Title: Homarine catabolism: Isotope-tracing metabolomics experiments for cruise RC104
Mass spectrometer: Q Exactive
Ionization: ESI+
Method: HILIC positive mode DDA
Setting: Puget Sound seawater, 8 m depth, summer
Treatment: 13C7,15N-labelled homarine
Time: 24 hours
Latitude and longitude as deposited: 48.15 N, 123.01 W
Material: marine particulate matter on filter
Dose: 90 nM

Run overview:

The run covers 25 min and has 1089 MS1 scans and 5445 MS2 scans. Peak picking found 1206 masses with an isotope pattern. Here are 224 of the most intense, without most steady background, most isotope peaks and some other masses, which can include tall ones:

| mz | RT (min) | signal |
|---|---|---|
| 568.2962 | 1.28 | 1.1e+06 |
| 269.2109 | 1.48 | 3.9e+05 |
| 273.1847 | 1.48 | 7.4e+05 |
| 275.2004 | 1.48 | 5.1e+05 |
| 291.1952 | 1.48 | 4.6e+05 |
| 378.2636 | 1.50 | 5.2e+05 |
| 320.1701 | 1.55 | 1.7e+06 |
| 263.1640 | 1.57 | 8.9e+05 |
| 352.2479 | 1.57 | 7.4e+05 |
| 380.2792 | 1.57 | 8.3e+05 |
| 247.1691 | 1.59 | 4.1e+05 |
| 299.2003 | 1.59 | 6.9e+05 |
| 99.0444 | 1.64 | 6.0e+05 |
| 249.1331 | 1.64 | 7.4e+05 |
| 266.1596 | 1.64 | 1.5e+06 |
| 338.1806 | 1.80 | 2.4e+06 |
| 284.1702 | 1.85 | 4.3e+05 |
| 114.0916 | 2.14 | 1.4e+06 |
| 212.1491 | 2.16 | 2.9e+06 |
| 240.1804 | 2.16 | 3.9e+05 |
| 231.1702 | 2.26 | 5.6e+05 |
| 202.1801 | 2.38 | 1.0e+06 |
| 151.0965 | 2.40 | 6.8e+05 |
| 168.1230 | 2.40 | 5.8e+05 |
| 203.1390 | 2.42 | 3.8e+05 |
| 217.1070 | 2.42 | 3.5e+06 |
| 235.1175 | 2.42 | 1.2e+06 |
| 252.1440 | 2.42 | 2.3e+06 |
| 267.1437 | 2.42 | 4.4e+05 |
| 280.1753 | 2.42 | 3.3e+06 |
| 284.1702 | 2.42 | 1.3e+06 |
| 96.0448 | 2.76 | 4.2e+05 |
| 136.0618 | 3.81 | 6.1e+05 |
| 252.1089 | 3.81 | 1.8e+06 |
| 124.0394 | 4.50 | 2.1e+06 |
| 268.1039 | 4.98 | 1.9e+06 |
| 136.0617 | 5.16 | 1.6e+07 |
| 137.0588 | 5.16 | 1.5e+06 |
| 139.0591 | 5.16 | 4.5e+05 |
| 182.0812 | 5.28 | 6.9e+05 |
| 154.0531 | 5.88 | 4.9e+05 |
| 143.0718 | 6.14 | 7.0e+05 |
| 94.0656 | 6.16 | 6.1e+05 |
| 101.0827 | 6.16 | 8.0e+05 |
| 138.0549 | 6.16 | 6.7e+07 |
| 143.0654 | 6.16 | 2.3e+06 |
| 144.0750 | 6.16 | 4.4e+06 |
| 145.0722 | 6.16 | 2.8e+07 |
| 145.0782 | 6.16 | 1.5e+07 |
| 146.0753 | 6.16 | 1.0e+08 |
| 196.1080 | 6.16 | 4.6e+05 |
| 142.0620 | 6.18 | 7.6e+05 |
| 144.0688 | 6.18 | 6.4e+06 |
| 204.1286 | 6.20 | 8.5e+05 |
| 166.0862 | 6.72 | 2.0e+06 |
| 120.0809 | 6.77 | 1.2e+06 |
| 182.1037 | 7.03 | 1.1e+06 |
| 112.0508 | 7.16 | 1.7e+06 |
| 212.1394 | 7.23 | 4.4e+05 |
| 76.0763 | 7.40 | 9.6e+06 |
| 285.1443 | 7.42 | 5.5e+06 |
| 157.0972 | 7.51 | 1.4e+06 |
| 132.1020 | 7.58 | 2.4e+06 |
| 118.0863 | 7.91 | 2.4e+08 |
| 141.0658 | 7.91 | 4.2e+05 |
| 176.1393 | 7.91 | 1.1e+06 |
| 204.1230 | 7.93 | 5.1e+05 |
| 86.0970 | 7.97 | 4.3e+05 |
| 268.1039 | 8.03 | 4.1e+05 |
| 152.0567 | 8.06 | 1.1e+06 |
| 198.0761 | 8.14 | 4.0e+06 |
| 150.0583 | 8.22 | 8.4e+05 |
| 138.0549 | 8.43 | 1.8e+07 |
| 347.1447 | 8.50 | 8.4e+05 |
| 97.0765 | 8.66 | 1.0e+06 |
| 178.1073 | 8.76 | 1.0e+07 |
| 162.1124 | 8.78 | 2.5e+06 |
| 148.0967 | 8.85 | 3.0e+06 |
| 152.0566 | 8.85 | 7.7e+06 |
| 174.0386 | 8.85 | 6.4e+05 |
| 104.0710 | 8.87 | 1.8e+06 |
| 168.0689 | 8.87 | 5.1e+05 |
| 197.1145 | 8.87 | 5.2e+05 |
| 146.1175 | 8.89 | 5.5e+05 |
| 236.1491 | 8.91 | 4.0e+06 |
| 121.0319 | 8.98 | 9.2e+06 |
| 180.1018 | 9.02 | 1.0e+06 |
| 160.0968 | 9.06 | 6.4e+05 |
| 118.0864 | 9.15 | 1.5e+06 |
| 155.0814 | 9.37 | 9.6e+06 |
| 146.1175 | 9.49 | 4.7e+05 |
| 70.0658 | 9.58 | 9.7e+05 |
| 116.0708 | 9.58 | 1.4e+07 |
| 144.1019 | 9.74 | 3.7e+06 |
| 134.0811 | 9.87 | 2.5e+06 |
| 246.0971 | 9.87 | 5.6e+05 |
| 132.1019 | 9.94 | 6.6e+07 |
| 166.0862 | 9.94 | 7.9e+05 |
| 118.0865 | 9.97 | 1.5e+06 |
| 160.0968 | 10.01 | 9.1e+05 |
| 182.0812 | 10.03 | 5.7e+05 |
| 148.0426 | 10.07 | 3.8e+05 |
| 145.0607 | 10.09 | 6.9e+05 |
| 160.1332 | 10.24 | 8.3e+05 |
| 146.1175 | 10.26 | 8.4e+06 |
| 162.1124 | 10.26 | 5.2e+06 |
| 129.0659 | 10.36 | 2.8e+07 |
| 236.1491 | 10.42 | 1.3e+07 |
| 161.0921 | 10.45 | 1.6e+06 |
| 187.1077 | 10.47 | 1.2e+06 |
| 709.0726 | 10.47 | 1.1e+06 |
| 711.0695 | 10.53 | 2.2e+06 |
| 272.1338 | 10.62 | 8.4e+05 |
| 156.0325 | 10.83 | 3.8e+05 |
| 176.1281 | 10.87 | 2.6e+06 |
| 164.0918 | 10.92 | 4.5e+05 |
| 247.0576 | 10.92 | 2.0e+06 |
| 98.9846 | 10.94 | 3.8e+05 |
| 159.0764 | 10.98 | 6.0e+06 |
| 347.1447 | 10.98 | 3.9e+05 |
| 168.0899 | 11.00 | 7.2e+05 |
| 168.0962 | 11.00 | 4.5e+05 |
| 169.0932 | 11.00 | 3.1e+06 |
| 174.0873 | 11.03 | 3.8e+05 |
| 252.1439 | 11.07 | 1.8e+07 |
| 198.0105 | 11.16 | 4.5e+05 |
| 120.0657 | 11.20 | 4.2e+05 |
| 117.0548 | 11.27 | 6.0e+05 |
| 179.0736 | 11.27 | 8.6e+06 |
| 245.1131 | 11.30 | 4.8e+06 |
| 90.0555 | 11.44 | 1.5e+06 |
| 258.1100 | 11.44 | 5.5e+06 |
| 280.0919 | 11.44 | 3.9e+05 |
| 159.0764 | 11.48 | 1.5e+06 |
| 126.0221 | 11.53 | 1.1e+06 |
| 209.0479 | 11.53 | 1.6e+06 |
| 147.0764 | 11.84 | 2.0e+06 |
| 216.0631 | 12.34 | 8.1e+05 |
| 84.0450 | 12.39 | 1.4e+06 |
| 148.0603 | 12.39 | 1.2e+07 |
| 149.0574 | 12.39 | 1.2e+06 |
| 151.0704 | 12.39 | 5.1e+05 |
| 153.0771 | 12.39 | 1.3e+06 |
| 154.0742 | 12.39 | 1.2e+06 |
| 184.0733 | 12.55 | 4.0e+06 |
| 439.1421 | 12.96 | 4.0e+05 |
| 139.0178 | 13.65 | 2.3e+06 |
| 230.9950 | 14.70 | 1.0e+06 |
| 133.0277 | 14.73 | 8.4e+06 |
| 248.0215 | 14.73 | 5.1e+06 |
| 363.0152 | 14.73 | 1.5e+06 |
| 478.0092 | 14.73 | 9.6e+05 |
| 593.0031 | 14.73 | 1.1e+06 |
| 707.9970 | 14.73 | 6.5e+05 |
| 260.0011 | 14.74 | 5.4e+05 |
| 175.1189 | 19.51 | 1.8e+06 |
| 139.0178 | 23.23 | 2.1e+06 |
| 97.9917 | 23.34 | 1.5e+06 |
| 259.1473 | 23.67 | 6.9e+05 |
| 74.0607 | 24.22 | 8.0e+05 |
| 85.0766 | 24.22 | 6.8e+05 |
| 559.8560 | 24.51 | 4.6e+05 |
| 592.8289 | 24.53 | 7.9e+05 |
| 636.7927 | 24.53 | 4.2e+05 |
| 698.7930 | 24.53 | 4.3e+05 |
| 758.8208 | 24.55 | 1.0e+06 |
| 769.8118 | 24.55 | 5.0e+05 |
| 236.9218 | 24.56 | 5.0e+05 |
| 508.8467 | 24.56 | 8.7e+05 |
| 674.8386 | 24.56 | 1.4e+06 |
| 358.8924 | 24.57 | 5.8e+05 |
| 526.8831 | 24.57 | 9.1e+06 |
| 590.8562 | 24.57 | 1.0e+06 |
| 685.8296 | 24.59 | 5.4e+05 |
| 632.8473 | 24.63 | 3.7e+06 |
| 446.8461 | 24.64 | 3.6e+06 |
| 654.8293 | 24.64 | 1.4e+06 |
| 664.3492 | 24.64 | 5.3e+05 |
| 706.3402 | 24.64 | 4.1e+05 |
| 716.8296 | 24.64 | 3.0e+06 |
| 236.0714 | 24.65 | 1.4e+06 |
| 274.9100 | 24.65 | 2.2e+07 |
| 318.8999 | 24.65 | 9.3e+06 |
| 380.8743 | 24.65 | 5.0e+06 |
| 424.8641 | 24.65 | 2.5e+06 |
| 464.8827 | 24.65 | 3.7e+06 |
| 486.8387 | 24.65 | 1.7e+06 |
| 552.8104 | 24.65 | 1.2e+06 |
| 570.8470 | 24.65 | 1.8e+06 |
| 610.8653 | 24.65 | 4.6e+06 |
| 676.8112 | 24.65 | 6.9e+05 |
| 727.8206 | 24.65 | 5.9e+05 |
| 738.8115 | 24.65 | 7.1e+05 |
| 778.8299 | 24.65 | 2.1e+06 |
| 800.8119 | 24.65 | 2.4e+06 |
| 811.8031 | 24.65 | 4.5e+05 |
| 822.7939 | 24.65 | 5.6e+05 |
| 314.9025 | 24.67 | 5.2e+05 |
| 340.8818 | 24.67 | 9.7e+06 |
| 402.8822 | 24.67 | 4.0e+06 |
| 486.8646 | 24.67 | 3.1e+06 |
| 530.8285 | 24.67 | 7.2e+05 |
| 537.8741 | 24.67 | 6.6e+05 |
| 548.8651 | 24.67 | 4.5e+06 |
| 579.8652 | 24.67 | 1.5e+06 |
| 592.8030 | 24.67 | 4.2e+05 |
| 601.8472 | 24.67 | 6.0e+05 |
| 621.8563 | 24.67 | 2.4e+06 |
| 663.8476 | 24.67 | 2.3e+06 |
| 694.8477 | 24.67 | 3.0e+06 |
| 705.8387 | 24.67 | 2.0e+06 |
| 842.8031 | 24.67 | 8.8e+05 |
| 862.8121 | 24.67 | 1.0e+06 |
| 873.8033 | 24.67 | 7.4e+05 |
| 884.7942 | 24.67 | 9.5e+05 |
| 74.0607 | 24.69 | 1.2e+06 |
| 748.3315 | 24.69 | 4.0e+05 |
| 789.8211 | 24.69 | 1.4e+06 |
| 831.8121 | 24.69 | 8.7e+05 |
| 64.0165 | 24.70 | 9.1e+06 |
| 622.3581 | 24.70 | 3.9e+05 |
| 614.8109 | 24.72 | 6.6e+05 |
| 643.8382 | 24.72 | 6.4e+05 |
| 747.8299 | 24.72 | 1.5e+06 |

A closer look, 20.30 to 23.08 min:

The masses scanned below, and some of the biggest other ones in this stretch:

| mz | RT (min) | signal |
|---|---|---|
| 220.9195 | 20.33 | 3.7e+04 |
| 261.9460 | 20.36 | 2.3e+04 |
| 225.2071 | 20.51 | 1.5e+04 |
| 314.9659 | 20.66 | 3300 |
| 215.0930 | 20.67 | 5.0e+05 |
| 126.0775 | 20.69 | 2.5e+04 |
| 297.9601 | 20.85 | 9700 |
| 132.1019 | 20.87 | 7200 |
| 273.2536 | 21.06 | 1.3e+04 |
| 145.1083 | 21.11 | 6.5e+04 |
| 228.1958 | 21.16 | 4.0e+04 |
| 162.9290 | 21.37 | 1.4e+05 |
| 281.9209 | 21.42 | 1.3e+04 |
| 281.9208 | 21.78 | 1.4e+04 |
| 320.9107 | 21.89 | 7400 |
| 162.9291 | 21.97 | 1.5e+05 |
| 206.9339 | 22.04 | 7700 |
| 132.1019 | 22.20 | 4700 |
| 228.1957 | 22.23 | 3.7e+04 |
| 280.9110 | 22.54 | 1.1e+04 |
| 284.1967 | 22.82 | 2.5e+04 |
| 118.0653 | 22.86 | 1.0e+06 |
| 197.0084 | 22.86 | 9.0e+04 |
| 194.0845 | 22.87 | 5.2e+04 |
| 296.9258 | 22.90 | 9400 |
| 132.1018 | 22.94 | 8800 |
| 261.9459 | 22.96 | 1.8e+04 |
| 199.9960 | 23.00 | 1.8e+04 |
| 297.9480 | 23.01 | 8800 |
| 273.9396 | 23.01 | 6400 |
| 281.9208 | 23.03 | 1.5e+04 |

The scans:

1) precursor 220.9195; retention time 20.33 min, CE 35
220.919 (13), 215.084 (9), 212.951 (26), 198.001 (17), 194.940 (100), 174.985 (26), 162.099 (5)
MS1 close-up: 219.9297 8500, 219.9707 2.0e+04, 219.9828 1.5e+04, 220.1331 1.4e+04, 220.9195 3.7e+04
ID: Reads as inorganic or metal-containing ion. (p = 0.80)

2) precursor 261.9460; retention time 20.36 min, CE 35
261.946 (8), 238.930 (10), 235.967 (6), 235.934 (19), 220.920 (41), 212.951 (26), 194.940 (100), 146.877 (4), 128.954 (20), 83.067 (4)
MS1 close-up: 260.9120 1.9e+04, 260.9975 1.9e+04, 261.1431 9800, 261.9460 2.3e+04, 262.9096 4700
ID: Reads as inorganic or metal-containing ion. (p = 0.80)

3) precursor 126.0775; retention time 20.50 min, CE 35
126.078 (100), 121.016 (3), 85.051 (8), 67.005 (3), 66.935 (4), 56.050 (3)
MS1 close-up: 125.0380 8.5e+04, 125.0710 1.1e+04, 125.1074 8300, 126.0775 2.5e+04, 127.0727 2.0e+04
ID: The ion is C4H8N5+. (p = 0.94)

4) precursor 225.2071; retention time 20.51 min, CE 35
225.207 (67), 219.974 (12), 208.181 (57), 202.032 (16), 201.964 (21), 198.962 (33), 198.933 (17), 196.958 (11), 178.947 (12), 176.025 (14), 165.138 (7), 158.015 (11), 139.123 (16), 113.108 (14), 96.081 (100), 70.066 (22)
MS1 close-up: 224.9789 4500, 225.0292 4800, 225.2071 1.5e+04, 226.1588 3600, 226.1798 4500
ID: Ion formula probably C12H25N4+. This spectrum alone may not be enough to confirm it. (p = 0.83).
Assigned peaks: 225.207 C12H25N4+ (precursor) | 208.181 C12H22N3+ (loss of NH3) | 165.138 C10H17N2+ (loss of C2H8N2) | 139.123 C8H15N2+ (loss of C4H10N2) | 113.108 C6H13N2+ | 96.081 C6H10N+ | 70.066 C4H8N+
Ranked candidates for C12H24N4 [M+H]+: CC1CC2NC(C)NC3NC(C)CC(N1)C23 0.10 | 5,12-dimethyl-1,4,8,11-tetrazacyclotetradeca-4,11-diene, CC1=NCCNCCC(C)=NCCNCC1 0.08 | CC1CC2NC(C)CC3NC(C)CC(N1)N32 0.03 | not listed 0.79

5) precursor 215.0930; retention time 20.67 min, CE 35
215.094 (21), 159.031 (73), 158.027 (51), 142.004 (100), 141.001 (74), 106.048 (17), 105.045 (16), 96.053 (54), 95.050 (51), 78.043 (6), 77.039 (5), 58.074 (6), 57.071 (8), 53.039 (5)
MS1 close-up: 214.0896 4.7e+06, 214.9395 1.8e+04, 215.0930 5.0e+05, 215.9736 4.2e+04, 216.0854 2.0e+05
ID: Precursor loses C4H8 to 159.031. By mass alone: 105.045 C6H5N2+, 95.050 C6H7O+.

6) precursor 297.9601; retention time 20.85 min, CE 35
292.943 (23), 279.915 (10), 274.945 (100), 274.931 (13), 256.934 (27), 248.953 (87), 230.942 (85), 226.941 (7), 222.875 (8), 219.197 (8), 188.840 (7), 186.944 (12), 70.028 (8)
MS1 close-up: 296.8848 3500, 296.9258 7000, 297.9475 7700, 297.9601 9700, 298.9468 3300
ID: Reads as inorganic or metal-containing ion. (p = 0.80) The spectrum may be mixed.

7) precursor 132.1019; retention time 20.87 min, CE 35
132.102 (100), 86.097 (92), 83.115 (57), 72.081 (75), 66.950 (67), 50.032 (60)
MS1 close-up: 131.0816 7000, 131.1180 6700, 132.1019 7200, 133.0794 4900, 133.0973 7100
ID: Ion C6H14NO2+, likely [M+H]+ of C6H13NO2; structure open.

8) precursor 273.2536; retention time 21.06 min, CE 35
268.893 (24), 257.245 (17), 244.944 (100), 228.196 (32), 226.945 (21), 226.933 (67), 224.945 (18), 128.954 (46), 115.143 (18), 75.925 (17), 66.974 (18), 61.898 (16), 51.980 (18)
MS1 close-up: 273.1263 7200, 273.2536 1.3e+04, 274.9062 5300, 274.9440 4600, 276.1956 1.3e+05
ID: Reads as inorganic or metal-containing ion. (p = 0.80)

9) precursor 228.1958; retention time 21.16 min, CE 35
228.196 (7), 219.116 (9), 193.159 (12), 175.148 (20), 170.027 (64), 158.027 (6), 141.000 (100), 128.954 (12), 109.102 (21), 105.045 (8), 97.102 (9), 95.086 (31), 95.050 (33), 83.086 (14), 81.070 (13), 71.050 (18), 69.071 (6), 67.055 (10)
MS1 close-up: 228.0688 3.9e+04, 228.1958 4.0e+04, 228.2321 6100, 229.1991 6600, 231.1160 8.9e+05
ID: The ion is C13H26NO2+. The spectrum may be mixed.

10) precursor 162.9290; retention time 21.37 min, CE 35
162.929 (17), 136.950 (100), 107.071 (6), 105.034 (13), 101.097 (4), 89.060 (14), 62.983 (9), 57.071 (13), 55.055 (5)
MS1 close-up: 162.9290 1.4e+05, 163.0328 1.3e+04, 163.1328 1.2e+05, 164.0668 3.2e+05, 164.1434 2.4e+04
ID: Unknown.

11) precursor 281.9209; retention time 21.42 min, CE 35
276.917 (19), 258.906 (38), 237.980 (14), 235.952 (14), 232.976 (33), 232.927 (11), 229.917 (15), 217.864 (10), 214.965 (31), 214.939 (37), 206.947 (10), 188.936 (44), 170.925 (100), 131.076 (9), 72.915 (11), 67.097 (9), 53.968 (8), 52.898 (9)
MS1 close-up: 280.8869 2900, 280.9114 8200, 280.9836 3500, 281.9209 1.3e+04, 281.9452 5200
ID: Reads as inorganic or metal-containing ion. (p = 0.80)

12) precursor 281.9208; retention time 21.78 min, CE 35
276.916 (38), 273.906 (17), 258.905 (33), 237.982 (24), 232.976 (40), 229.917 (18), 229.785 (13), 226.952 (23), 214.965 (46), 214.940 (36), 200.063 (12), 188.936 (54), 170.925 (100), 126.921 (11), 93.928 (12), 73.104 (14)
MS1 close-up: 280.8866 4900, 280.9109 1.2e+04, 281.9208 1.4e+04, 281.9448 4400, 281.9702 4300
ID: Reads as inorganic or metal-containing ion. (p = 0.80)

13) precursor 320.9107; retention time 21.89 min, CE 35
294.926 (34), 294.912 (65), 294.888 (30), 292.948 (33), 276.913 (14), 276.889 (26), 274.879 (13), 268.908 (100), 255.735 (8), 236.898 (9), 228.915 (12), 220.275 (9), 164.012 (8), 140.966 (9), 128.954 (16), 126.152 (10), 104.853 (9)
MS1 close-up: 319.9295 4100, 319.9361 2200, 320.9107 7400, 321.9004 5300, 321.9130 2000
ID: Reads as inorganic or metal-containing ion. (p = 0.80)

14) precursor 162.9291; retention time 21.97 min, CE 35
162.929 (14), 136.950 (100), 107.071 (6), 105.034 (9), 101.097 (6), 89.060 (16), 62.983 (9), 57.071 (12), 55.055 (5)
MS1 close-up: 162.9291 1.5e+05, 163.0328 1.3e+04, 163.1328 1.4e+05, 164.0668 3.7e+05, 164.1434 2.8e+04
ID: Unassigned. The spectrum may be mixed.

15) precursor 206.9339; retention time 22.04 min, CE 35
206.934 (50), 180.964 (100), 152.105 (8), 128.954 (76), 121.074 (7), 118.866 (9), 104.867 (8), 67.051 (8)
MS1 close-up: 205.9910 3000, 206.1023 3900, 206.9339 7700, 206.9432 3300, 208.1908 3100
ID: Reads as inorganic or metal-containing ion. (p = 0.65)

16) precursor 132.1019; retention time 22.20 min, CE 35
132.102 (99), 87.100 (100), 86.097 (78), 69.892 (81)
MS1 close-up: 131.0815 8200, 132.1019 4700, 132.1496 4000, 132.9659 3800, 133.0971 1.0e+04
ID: Ion C6H14NO2+, likely [M+H]+ of C6H13NO2; structure open.

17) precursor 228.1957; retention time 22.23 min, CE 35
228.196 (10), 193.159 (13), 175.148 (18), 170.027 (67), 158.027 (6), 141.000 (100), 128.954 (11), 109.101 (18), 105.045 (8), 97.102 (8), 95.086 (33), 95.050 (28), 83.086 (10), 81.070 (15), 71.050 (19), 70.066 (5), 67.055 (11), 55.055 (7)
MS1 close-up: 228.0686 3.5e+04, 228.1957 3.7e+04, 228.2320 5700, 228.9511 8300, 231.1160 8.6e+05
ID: The ion is C13H26NO2+. The spectrum may be mixed.

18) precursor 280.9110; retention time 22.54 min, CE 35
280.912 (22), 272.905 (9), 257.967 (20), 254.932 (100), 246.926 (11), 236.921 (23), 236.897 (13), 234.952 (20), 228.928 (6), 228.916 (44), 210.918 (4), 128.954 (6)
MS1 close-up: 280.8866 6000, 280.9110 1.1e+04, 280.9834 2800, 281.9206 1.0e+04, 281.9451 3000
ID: Reads as inorganic or metal-containing ion. (p = 0.80)

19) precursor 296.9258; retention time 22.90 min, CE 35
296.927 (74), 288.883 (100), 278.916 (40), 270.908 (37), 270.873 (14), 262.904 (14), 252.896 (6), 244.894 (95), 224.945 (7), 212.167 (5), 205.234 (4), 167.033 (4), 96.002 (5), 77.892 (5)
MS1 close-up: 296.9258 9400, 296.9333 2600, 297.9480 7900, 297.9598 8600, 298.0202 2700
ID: Reads as inorganic or metal-containing ion. (p = 0.80)

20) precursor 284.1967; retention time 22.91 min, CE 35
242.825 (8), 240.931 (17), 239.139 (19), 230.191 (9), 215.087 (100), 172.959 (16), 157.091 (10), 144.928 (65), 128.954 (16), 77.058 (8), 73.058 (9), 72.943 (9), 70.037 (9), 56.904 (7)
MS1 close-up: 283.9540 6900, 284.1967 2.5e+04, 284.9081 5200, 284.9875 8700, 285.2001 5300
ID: Reads as inorganic or metal-containing ion. This scan alone may not settle the call. (p = 0.78)

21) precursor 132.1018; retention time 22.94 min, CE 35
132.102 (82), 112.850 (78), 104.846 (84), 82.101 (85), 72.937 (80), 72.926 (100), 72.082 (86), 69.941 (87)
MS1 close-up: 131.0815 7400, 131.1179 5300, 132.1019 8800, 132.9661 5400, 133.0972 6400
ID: Ion formula probably C6H14NO2+. Much of the strong signal is not assigned to this ion.

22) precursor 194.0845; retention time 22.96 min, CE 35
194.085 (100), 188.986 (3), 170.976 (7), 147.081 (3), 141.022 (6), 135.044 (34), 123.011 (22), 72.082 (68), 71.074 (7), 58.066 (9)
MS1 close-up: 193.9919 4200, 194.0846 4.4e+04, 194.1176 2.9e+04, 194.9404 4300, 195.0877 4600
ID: Ion formula probably C7H16NO3S+. (p = 0.77).
Assigned peaks: 194.085 C7H16NO3S+ (precursor) | 123.011 C3H7O3S+ (loss of C4H9N) | 72.082 C4H10N+ | 58.066 C3H8N+

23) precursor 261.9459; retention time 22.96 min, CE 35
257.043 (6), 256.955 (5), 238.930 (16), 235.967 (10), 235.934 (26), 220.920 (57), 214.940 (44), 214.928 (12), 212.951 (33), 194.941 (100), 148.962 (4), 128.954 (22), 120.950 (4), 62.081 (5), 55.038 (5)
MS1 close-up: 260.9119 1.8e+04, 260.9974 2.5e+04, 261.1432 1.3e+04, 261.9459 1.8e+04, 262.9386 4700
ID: Reads as inorganic or metal-containing ion. (p = 0.80)

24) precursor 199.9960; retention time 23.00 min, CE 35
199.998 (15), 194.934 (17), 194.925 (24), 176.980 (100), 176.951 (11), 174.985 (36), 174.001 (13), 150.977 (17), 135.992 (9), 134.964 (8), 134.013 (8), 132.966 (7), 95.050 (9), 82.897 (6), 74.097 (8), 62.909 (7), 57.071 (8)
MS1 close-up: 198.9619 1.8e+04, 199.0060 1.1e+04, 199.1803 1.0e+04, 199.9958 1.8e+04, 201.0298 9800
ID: Reads as inorganic or metal-containing ion. (p = 0.80)

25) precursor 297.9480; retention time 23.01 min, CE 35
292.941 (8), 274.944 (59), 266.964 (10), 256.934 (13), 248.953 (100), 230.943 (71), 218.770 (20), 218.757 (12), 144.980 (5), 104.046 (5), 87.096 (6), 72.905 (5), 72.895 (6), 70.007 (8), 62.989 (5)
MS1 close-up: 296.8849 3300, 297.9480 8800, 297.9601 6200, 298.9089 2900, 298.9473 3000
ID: Reads as inorganic or metal-containing ion. (p = 0.80)

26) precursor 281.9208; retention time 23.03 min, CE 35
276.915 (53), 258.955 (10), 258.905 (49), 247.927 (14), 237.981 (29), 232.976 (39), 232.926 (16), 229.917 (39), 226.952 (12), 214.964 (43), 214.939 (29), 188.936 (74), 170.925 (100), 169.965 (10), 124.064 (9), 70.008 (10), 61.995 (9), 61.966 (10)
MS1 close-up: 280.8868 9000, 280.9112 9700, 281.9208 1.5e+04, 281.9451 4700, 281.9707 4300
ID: Reads as inorganic or metal-containing ion. (p = 0.80)

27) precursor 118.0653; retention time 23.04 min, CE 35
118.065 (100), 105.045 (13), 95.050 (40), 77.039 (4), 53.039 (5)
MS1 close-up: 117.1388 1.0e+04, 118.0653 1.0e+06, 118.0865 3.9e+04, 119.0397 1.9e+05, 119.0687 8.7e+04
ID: Ion formula probably C8H8N+.

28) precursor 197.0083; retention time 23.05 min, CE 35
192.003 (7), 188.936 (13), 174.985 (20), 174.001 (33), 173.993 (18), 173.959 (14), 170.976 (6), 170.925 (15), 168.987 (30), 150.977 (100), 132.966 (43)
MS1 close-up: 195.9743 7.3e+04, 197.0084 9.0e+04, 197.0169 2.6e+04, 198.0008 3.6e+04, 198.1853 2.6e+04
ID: Reads as inorganic or metal-containing ion. (p = 0.80)

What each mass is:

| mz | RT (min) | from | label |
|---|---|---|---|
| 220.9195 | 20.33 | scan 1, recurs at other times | probably an inorganic or metal-containing ion (perhaps background, or a peak's tail) |
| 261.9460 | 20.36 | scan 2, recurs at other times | probably an inorganic or metal-containing ion (perhaps background, or a peak's tail) |
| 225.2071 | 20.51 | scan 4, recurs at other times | tentatively C12H25N4+ (perhaps background, or a peak's tail) |
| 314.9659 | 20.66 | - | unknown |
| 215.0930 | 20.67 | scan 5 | unknown |
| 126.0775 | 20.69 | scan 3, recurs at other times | C4H8N5+ (perhaps background, or a peak's tail) |
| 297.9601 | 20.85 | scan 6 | probably an inorganic or metal-containing ion |
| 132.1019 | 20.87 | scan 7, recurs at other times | probably C6H13NO2 [M+H]+ (perhaps background, or a peak's tail) |
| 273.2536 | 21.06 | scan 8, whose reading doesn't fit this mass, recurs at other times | unknown (perhaps background, or a peak's tail) |
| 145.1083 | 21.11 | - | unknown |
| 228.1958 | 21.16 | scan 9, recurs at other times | probably C13H26NO2+ (the spectrum may be mixed) (perhaps background, or a peak's tail) |
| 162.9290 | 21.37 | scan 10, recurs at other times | unknown (perhaps background, or a peak's tail) |
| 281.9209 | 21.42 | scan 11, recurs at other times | probably an inorganic or metal-containing ion (perhaps background, or a peak's tail) |
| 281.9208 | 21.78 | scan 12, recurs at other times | probably an inorganic or metal-containing ion (perhaps background, or a peak's tail) |
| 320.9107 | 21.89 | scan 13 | probably an inorganic or metal-containing ion |
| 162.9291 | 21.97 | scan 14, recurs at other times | unknown (perhaps background, or a peak's tail) |
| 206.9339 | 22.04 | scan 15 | probably an inorganic or metal-containing ion |
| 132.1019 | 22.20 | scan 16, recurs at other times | probably C6H13NO2 [M+H]+ (perhaps background, or a peak's tail) |
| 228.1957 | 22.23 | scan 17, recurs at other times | probably C13H26NO2+ (the spectrum may be mixed) (perhaps background, or a peak's tail) |
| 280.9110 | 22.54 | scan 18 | probably an inorganic or metal-containing ion |
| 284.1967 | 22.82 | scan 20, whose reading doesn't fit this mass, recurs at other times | unknown (perhaps background, or a peak's tail) |
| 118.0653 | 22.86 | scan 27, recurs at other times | tentatively C8H8N+ (perhaps background, or a peak's tail) |
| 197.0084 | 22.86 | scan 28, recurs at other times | probably an inorganic or metal-containing ion (perhaps background, or a peak's tail) |
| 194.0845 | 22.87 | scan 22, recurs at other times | tentatively C7H16NO3S+ (perhaps background, or a peak's tail) |
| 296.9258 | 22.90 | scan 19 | probably an inorganic or metal-containing ion |
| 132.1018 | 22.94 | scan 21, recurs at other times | tentatively C6H14NO2+ (the spectrum may be mixed) (perhaps background, or a peak's tail) |
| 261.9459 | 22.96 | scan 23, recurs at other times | probably an inorganic or metal-containing ion (perhaps background, or a peak's tail) |
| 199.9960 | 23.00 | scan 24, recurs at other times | probably an inorganic or metal-containing ion (perhaps background, or a peak's tail) |
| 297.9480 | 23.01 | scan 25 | probably an inorganic or metal-containing ion |
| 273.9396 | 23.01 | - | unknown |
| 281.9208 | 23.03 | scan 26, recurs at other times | probably an inorganic or metal-containing ion (perhaps background, or a peak's tail) |